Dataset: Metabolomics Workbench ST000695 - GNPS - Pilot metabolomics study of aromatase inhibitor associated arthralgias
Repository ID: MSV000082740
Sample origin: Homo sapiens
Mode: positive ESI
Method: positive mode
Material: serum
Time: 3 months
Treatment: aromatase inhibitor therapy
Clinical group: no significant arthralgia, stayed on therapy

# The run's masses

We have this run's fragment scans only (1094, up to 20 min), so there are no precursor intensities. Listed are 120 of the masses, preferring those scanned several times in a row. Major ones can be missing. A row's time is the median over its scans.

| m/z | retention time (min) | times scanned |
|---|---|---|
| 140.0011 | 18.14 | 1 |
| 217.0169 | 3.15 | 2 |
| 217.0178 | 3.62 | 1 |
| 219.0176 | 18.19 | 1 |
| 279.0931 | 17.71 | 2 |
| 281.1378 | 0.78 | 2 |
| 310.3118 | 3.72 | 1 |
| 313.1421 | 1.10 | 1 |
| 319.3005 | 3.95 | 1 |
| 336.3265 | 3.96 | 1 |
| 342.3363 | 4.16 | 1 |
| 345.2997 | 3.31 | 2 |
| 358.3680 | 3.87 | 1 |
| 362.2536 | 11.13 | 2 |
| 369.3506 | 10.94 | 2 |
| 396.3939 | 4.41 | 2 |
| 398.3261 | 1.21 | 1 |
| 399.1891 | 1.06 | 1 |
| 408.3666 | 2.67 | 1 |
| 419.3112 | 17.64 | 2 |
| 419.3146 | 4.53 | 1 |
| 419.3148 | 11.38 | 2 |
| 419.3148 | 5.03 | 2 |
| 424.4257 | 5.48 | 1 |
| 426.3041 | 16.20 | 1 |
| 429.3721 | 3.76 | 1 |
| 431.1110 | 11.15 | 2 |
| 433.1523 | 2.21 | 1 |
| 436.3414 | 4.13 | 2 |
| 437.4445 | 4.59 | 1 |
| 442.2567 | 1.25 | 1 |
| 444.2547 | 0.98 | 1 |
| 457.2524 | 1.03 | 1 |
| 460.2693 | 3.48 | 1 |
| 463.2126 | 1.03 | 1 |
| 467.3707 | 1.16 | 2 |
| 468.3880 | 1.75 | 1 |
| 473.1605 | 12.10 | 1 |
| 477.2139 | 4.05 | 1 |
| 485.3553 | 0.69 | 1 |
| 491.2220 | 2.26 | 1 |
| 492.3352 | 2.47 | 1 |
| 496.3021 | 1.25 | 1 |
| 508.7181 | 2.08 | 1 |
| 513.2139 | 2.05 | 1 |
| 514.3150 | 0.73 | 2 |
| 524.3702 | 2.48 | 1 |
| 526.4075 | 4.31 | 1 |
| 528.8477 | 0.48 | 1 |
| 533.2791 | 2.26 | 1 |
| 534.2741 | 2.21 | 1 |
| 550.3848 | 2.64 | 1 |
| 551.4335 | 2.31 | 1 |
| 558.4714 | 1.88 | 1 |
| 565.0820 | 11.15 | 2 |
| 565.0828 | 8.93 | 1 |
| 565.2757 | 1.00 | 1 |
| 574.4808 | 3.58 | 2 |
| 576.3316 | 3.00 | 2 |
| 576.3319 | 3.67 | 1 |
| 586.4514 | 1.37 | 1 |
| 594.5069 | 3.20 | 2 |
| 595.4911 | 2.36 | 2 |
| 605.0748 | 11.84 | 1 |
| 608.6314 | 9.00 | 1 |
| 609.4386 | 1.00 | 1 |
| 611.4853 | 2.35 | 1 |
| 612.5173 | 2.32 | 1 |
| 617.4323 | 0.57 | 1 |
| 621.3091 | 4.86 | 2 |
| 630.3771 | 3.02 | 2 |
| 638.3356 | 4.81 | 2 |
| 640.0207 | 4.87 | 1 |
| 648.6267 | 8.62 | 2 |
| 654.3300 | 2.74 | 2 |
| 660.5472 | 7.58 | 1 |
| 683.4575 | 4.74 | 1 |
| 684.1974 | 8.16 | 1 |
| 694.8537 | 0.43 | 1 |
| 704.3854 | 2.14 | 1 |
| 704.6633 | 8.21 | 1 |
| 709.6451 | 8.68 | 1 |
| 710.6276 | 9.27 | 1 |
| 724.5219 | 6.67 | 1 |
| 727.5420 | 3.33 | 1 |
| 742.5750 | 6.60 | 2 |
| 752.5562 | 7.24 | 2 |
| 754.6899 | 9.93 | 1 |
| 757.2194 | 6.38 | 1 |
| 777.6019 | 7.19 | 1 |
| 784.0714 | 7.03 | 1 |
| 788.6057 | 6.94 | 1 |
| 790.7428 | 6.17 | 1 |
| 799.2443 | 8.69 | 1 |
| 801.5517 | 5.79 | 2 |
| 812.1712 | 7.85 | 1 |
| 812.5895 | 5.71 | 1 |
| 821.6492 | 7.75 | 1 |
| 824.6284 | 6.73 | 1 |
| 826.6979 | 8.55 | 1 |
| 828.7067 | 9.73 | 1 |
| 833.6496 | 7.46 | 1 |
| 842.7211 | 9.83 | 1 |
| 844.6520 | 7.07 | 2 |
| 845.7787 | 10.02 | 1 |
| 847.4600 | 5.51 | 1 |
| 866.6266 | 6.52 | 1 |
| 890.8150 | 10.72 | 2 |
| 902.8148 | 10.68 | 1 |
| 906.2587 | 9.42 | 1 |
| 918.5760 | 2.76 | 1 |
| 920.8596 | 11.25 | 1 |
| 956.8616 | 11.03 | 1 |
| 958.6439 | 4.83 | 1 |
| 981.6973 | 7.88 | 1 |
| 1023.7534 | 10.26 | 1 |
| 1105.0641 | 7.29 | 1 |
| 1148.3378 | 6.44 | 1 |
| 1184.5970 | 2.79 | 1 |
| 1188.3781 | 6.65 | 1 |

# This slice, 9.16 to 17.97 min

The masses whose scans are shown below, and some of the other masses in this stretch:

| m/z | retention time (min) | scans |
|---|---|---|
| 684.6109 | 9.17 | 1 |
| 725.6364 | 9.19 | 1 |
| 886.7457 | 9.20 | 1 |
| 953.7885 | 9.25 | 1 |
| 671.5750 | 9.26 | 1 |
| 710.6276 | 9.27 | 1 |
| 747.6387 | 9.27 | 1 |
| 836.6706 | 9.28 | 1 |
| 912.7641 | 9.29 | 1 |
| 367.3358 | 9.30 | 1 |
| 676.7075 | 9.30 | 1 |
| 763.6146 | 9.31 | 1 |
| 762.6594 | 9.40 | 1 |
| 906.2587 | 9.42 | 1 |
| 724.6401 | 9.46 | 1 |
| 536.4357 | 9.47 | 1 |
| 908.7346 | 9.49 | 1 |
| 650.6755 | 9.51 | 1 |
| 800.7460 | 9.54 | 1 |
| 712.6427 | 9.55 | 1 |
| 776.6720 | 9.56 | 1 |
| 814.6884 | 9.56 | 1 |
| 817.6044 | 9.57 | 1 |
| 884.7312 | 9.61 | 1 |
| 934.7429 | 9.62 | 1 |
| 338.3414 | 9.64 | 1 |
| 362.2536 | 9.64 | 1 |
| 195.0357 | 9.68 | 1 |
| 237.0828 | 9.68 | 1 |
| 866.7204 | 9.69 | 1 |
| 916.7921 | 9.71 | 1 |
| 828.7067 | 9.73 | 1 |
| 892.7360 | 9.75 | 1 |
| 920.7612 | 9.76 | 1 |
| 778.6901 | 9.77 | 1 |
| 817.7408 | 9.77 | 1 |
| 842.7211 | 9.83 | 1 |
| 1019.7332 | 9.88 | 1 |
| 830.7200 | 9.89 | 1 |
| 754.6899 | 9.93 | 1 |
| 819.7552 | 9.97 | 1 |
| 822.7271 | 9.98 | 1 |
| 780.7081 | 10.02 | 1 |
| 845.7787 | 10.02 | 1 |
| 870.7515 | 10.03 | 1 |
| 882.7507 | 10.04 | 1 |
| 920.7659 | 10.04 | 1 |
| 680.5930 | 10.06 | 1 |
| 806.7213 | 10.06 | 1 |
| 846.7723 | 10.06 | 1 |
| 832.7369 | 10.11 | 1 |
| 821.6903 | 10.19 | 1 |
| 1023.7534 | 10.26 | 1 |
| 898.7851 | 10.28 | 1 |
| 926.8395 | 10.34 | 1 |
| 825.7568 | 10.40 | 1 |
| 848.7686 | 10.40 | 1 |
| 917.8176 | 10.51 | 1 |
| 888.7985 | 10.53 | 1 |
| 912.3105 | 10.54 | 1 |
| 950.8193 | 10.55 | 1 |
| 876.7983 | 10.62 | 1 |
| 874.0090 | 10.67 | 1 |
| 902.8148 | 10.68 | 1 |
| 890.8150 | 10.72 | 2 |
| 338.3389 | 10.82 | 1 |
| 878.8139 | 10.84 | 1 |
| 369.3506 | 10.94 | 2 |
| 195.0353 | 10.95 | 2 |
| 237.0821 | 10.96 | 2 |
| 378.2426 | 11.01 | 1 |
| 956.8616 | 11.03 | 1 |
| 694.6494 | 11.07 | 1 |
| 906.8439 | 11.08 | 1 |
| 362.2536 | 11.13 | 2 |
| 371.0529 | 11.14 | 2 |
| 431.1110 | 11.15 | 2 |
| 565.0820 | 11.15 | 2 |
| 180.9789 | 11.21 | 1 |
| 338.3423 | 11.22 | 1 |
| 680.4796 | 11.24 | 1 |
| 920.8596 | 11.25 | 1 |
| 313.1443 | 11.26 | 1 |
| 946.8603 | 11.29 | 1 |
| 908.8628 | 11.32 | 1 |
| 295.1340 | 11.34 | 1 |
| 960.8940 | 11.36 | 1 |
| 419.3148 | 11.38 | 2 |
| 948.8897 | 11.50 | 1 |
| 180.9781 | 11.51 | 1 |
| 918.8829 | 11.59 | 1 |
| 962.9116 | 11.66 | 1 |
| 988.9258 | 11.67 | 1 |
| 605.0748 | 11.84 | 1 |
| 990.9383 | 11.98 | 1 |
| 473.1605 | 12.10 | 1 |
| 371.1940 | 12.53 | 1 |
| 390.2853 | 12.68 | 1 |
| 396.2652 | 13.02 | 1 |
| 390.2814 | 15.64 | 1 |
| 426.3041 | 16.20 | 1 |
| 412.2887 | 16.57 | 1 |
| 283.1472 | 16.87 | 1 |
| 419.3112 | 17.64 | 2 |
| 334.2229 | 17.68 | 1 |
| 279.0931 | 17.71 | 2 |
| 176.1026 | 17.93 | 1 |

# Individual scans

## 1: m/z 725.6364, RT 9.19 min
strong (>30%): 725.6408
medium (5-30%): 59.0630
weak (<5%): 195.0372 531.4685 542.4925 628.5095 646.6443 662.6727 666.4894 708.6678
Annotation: The ion is C43H85N2O6+. Another ion of the same compound would help confirm this.

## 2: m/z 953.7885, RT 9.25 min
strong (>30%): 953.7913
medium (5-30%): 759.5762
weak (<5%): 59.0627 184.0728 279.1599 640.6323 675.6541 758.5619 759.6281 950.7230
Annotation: The ion is C59H105N2O7+. Another ion of the same compound would help confirm this.

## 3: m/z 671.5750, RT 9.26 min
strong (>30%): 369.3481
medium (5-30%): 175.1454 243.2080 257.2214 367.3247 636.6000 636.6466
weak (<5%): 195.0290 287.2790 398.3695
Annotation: The ion is C47H75O2+. A better scan would help confirm this.

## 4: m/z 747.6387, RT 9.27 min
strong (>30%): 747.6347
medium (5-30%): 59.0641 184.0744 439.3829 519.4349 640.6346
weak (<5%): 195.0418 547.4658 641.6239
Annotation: Ion formula probably C42H88N2O6P+. A better scan would help confirm this.

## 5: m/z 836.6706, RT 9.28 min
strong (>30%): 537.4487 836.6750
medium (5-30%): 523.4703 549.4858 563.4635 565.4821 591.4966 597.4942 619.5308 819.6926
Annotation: Ion formula probably C53H90NO6+.

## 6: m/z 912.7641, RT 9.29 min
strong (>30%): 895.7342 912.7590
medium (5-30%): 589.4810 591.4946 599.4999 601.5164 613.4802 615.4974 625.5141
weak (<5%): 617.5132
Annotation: No confident formula. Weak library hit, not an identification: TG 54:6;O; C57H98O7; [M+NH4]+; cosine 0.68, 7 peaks.

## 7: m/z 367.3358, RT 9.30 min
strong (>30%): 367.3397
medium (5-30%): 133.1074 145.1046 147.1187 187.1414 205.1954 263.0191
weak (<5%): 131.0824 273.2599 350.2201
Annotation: Ion formula probably C27H43+.

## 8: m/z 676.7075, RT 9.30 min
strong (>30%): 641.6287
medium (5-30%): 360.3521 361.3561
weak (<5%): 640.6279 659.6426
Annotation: Likely inorganic or metal-containing ion. (p = 0.80)

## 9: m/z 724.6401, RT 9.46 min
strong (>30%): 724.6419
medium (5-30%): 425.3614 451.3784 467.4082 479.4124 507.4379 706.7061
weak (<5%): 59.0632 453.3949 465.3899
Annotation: Level 3: TG 41:1 | C44H82O6 | [M+NH4]+.
Assigned peaks: m/z 724.6419 precursor | m/z 479.4124 C30H55O4+ | m/z 467.4082 C29H55O4+ | m/z 453.3949 C28H53O4+ | m/z 451.3784 C28H51O4+ | m/z 425.3614 C26H49O4+

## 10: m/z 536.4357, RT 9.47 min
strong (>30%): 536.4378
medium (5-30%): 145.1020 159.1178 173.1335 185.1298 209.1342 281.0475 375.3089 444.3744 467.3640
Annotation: Low-mass fragments fit 173.1335 C13H17+, 159.1178 C12H15+, 145.1020 C11H13+. No confident formula. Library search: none.

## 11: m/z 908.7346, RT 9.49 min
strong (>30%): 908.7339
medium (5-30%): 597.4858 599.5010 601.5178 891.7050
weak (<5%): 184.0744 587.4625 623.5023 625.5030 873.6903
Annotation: The ion is C57H98NO7+.

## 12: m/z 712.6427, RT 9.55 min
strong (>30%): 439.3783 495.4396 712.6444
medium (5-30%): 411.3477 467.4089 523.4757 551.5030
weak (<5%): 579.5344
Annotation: triacylglycerol; TG 40:0; C43H82O6; [M+NH4]+. Sum composition; the individual chains are not resolved.
Assigned peaks: m/z 712.6444 precursor | m/z 579.5344 C37H71O4+ | m/z 551.5030 C35H67O4+ | m/z 523.4757 C33H63O4+ | m/z 495.4396 C31H59O4+ | m/z 467.4089 C29H55O4+ | m/z 439.3783 C27H51O4+ | m/z 411.3477 C25H47O4+

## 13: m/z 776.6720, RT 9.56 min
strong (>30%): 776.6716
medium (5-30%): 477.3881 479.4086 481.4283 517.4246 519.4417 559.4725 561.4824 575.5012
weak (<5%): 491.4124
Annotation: triacylglycerol; TG 45:3; C48H86O6; [M+NH4]+.
Assigned peaks: m/z 776.6716 precursor | m/z 559.4725 C36H63O4+ | m/z 519.4417 C33H59O4+ | m/z 517.4246 C33H57O4+ | m/z 491.4124 C31H55O4+ | m/z 481.4283 C30H57O4+ | m/z 479.4086 C30H55O4+

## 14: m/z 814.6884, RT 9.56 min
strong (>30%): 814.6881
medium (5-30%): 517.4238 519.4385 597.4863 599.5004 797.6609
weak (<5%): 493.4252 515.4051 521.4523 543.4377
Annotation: Level 4: C51H92NO6+.
Assigned peaks: m/z 814.6881 precursor | m/z 597.4863 C39H65O4+ | m/z 517.4238 C33H57O4+ | m/z 493.4252 C31H57O4+

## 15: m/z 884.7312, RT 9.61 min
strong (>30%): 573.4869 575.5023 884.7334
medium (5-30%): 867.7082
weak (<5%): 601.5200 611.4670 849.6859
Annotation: Ion formula probably C55H98NO7+.
Assigned peaks: m/z 884.7334 precursor | m/z 867.7082 C55H95O7+ | m/z 601.5200 C39H69O4+ | m/z 575.5023 C37H67O4+ | m/z 573.4869 C37H65O4+

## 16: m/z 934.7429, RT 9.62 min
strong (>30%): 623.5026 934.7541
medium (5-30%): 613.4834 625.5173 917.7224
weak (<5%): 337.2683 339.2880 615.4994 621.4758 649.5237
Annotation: C59H100NO7+; most likely C59H96O7 as [M+NH4]+. No structure assigned. (p = 0.88). Likely class: Glycerolipids.
Assigned peaks: m/z 934.7541 precursor | m/z 917.7224 C59H97O7+ | m/z 625.5173 C41H69O4+ | m/z 623.5026 C41H67O4+ | m/z 613.4834 C39H65O5+

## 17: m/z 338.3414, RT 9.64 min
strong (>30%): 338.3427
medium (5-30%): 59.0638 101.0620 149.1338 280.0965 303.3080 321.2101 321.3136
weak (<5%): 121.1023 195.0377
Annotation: The ion is C22H44NO+.

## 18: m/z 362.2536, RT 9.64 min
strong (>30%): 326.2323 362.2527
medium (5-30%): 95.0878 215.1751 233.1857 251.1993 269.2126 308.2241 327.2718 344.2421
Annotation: C18H36NO6+; most likely C18H35NO6 as [M+H]+. No structure assigned. A better scan would help confirm this. (p = 0.83).
Assigned peaks: m/z 362.2527 precursor | m/z 344.2421 C18H34NO5+ | m/z 326.2323 C18H32NO4+ | m/z 308.2241 C18H30NO3+ | m/z 269.2126 C16H29O3+
Candidates for C18H35NO6 [M+H]+, with the chance of each: O=C(O)CNC(=O)CCCCCCCC(O)C(O)CCCCCCO (in silico) 0.14 | not listed 0.86

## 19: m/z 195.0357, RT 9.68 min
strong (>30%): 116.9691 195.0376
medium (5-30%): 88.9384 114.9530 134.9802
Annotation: Likely inorganic or metal-containing ion. (p = 0.80)

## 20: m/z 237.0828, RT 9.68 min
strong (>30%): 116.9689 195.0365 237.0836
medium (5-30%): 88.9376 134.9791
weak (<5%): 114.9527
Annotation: Likely inorganic or metal-containing ion. (p = 0.93)

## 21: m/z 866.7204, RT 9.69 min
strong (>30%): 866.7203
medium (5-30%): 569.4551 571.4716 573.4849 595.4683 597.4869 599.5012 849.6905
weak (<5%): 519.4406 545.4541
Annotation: The ion is C55H96NO6+.

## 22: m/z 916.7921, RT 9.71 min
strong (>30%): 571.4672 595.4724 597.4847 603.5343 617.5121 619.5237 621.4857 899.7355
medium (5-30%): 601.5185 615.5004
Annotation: The ion is C57H106NO7+.

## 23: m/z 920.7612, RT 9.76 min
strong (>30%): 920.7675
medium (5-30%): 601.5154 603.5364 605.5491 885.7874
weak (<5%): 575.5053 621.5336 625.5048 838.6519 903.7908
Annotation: Ion formula probably C59H100NO6+.

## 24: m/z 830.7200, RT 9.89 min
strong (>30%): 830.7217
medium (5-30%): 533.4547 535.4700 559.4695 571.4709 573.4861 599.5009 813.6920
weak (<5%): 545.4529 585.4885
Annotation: The ion is C52H96NO6+. A better scan would help confirm this.

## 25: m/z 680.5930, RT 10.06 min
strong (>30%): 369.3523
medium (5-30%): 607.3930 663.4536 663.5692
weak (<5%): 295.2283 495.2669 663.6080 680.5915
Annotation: C45H78NO3+; most likely C45H74O3 as [M+NH4]+. No structure assigned. (p = 1.00). Likely class: Steroids and steroid derivatives.
Assigned peaks: m/z 663.5692 C45H75O3+ | m/z 369.3523 C27H45+ | m/z 295.2283 C18H31O3+

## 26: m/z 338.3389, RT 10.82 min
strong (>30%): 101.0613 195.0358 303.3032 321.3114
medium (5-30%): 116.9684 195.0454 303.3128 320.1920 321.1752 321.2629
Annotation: The ion is C22H44NO+. A better scan would help confirm this.

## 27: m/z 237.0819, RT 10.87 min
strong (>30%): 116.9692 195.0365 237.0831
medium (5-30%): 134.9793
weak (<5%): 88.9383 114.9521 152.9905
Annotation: Likely inorganic or metal-containing ion. (p = 0.93)

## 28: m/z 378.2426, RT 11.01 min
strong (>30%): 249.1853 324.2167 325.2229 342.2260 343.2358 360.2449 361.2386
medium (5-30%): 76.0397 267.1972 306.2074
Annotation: Low-mass fragments fit 76.0397 C2H6NO2+. No confident formula. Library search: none.

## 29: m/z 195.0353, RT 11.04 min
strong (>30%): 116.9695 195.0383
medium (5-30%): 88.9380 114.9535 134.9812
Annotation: Likely inorganic or metal-containing ion. (p = 0.80)

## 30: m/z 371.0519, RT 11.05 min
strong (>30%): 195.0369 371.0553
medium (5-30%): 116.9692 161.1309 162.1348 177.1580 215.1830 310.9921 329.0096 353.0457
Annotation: Likely metal adduct ion. A better scan would help confirm this. (p = 0.64)

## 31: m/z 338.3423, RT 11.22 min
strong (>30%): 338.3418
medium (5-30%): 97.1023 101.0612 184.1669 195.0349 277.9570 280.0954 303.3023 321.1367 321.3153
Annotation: Likely the lipid FA 22:1 amide (C22H43NO, [M+H]+).

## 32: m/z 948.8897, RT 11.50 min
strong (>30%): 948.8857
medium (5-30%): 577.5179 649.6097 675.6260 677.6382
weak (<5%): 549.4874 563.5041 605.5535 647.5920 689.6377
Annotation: Level 4: C60H118NO6+.
Assigned peaks: m/z 689.6377 C44H83NO4+• | m/z 605.5535 C39H73O4+ | m/z 577.5179 C37H69O4+ | m/z 563.5041 C36H67O4+ | m/z 549.4874 C35H65O4+

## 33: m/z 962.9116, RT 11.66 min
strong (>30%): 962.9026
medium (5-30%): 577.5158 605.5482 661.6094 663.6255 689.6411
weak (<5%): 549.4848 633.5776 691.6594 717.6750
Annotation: triacylglycerol; TG 58:1; C61H116O6; [M+NH4]+.
Assigned peaks: m/z 691.6594 C45H87O4+

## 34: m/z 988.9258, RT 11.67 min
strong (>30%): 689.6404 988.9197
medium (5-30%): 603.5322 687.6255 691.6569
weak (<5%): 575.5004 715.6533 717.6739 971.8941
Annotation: [M+NH4]+ of TG 60:2, C63H118O6 (rule-based lipid annotation).

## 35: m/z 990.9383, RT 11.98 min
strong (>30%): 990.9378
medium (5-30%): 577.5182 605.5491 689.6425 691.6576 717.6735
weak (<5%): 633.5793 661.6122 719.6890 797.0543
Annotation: [M+NH4]+ of TG 60:1, C63H120O6 (rule-based lipid annotation).
Assigned peaks: m/z 990.9378 precursor | m/z 719.6890 C47H91O4+ | m/z 717.6735 C47H89O4+ | m/z 689.6425 C45H85O4+ | m/z 661.6122 C43H81O4+ | m/z 605.5491 C39H73O4+ | m/z 577.5182 C37H69O4+

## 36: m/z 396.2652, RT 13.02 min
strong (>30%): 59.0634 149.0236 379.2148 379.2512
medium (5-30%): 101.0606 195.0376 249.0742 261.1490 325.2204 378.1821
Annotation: Low-mass fragments fit 101.0606 C5H9O2+. No confident formula. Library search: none.

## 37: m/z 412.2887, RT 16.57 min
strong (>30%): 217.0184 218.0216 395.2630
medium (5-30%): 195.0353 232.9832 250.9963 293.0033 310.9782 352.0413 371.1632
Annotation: Losses from the precursor: NH3 to 395.2630. No confident formula. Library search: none.

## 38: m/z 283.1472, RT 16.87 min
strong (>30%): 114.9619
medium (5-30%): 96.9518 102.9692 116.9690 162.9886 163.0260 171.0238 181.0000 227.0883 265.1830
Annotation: Ion formula probably C12H28O3PS+. (p = 0.63). Likely class: Organic phosphoric acids and derivatives.
Assigned peaks: m/z 227.0883 C8H20O3PS+ | m/z 171.0238 C4H12O3PS+ | m/z 114.9619 H4O3PS+

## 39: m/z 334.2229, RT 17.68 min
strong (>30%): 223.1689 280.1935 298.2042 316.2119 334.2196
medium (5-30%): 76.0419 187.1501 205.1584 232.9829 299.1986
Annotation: Losses from the precursor: 2 H2O to 298.2042, 3 H2O to 280.1935. Formula candidates: C16H32NO6+ 0.88. Under C16H32NO6+: assigned ions: 316.2119 C16H30NO5+, 298.2042 C16H28NO4+, 280.1935 C16H26NO3+, 223.1689 C14H23O2+, 205.1584 C14H21O+, 187.1501 C14H19+. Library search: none.

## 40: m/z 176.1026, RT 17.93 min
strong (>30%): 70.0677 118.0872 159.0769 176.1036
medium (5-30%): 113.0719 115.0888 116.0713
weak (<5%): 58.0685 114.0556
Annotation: [M+H]+ of Citrulline (C6H13N3O3); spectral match. C(N)(CCCNC(N)=O)C(=O)O. Compound class: Organic acids and derivatives / Carboxylic acids and derivatives.
Assigned peaks: m/z 176.1036 precursor | m/z 159.0769 C6H11N2O3+ | m/z 118.0872 C5H12NO2+ | m/z 116.0713 C5H10NO2+ | m/z 114.0556 C5H8NO2+ | m/z 113.0719 C5H9N2O+

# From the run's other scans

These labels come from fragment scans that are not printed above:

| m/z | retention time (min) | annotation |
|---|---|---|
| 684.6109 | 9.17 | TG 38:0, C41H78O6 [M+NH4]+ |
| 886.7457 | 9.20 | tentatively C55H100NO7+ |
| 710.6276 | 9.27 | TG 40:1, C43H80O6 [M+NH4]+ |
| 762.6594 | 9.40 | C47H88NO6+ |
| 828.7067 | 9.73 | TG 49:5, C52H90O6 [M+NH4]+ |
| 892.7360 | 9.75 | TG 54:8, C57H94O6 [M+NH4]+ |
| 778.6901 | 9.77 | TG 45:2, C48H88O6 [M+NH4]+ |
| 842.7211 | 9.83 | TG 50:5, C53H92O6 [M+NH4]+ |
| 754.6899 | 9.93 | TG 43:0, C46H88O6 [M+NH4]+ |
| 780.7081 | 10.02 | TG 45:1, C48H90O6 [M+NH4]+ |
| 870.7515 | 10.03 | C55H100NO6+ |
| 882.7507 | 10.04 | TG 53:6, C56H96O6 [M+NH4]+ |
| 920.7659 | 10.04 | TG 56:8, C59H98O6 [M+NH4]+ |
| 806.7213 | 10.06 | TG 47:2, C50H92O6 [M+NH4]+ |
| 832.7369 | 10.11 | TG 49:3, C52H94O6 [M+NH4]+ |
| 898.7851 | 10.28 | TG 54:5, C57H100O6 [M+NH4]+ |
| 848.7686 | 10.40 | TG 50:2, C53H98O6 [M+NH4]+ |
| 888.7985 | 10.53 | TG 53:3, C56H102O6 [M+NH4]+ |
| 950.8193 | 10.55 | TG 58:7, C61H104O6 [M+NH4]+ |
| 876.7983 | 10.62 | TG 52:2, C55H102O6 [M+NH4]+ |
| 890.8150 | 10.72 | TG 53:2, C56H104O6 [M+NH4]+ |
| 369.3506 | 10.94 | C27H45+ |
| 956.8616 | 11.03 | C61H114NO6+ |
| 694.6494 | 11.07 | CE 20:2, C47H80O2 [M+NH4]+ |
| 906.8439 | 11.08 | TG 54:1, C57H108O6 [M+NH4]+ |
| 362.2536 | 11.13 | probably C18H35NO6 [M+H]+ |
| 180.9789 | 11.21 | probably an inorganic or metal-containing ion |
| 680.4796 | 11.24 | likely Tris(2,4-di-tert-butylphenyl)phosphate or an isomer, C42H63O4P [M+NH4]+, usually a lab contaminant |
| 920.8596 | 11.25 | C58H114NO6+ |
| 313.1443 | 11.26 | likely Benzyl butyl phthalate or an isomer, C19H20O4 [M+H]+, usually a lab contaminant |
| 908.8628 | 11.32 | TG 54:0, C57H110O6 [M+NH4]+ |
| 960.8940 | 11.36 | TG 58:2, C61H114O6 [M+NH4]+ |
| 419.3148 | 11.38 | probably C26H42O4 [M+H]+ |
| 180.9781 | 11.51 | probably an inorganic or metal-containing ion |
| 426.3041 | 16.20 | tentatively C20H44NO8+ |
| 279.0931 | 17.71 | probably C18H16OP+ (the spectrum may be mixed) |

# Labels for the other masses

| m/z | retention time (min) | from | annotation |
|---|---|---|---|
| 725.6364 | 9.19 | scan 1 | probably C43H85N2O6+ |
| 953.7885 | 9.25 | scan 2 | probably C59H105N2O7+ |
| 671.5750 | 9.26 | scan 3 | probably C47H75O2+ |
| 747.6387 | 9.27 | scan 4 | tentatively C42H88N2O6P+ |
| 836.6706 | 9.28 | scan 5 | tentatively C53H90NO6+ |
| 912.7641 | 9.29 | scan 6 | no label |
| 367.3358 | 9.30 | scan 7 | tentatively C27H43+ |
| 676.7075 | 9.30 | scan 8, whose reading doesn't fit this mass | no label |
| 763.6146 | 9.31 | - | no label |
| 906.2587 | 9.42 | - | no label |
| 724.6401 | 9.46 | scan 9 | TG 41:1, C44H82O6 [M+NH4]+ |
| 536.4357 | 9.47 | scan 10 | no label |
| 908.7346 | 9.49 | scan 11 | probably C57H98NO7+ |
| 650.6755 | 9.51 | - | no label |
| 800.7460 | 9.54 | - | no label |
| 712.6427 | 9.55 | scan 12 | TG 40:0, C43H82O6 [M+NH4]+ |
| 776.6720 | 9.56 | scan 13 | TG 45:3, C48H86O6 [M+NH4]+ |
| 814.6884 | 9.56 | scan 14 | C51H92NO6+ |
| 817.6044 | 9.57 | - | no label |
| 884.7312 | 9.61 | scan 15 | tentatively C55H98NO7+ |
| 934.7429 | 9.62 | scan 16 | probably C59H96O7 [M+NH4]+ |
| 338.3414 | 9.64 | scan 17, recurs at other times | probably C22H44NO+ (perhaps background, or a peak's tail) |
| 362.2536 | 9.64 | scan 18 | probably C18H35NO6 [M+H]+ |
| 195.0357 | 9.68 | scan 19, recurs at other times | probably an inorganic or metal-containing ion (perhaps background, or a peak's tail) |
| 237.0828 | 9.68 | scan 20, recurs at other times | probably an inorganic or metal-containing ion (perhaps background, or a peak's tail) |
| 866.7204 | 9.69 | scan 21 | probably C55H96NO6+ |
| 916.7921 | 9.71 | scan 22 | probably C57H106NO7+ |
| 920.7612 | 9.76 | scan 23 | perhaps an isotope peak of C59H100NO6+ |
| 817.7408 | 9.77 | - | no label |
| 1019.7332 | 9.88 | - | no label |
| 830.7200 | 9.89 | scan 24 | probably C52H96NO6+ |
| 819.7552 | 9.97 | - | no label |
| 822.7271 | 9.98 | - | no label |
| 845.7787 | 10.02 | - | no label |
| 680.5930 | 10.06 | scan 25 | probably C45H74O3 [M+NH4]+ |
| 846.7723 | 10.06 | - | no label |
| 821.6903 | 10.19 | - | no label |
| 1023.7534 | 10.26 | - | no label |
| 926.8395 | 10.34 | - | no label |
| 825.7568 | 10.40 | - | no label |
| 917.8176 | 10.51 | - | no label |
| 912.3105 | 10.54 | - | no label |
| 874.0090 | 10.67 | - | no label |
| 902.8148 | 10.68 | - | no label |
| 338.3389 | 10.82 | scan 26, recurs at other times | probably C22H44NO+ (perhaps background, or a peak's tail) |
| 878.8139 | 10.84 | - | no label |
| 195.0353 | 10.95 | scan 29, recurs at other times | probably an inorganic or metal-containing ion (perhaps background, or a peak's tail) |
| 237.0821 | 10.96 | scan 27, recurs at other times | probably an inorganic or metal-containing ion (perhaps background, or a peak's tail) |
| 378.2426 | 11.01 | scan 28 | no label |
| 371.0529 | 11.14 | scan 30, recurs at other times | probably a metal adduct ion (perhaps background, or a peak's tail) |
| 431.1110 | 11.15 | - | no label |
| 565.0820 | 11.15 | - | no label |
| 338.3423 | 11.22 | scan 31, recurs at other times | likely FA 22:1 amide, C22H43NO [M+H]+, usually a lab contaminant (perhaps background, or a peak's tail) |
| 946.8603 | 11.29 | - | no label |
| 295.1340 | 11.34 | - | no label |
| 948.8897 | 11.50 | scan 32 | C60H118NO6+ |
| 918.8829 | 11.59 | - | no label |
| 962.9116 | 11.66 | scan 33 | TG 58:1, C61H116O6 [M+NH4]+ |
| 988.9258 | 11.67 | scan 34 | TG 60:2, C63H118O6 [M+NH4]+ |
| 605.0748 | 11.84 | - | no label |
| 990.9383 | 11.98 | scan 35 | TG 60:1, C63H120O6 [M+NH4]+ |
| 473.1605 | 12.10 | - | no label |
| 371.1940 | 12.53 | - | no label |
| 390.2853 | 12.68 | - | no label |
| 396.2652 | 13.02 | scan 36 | no label |
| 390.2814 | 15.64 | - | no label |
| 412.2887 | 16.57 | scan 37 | no label |
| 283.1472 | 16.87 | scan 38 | tentatively C12H28O3PS+ |
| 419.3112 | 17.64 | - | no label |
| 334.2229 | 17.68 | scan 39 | no label |
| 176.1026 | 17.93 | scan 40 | putatively Citrulline, C6H13N3O3 [M+H]+ |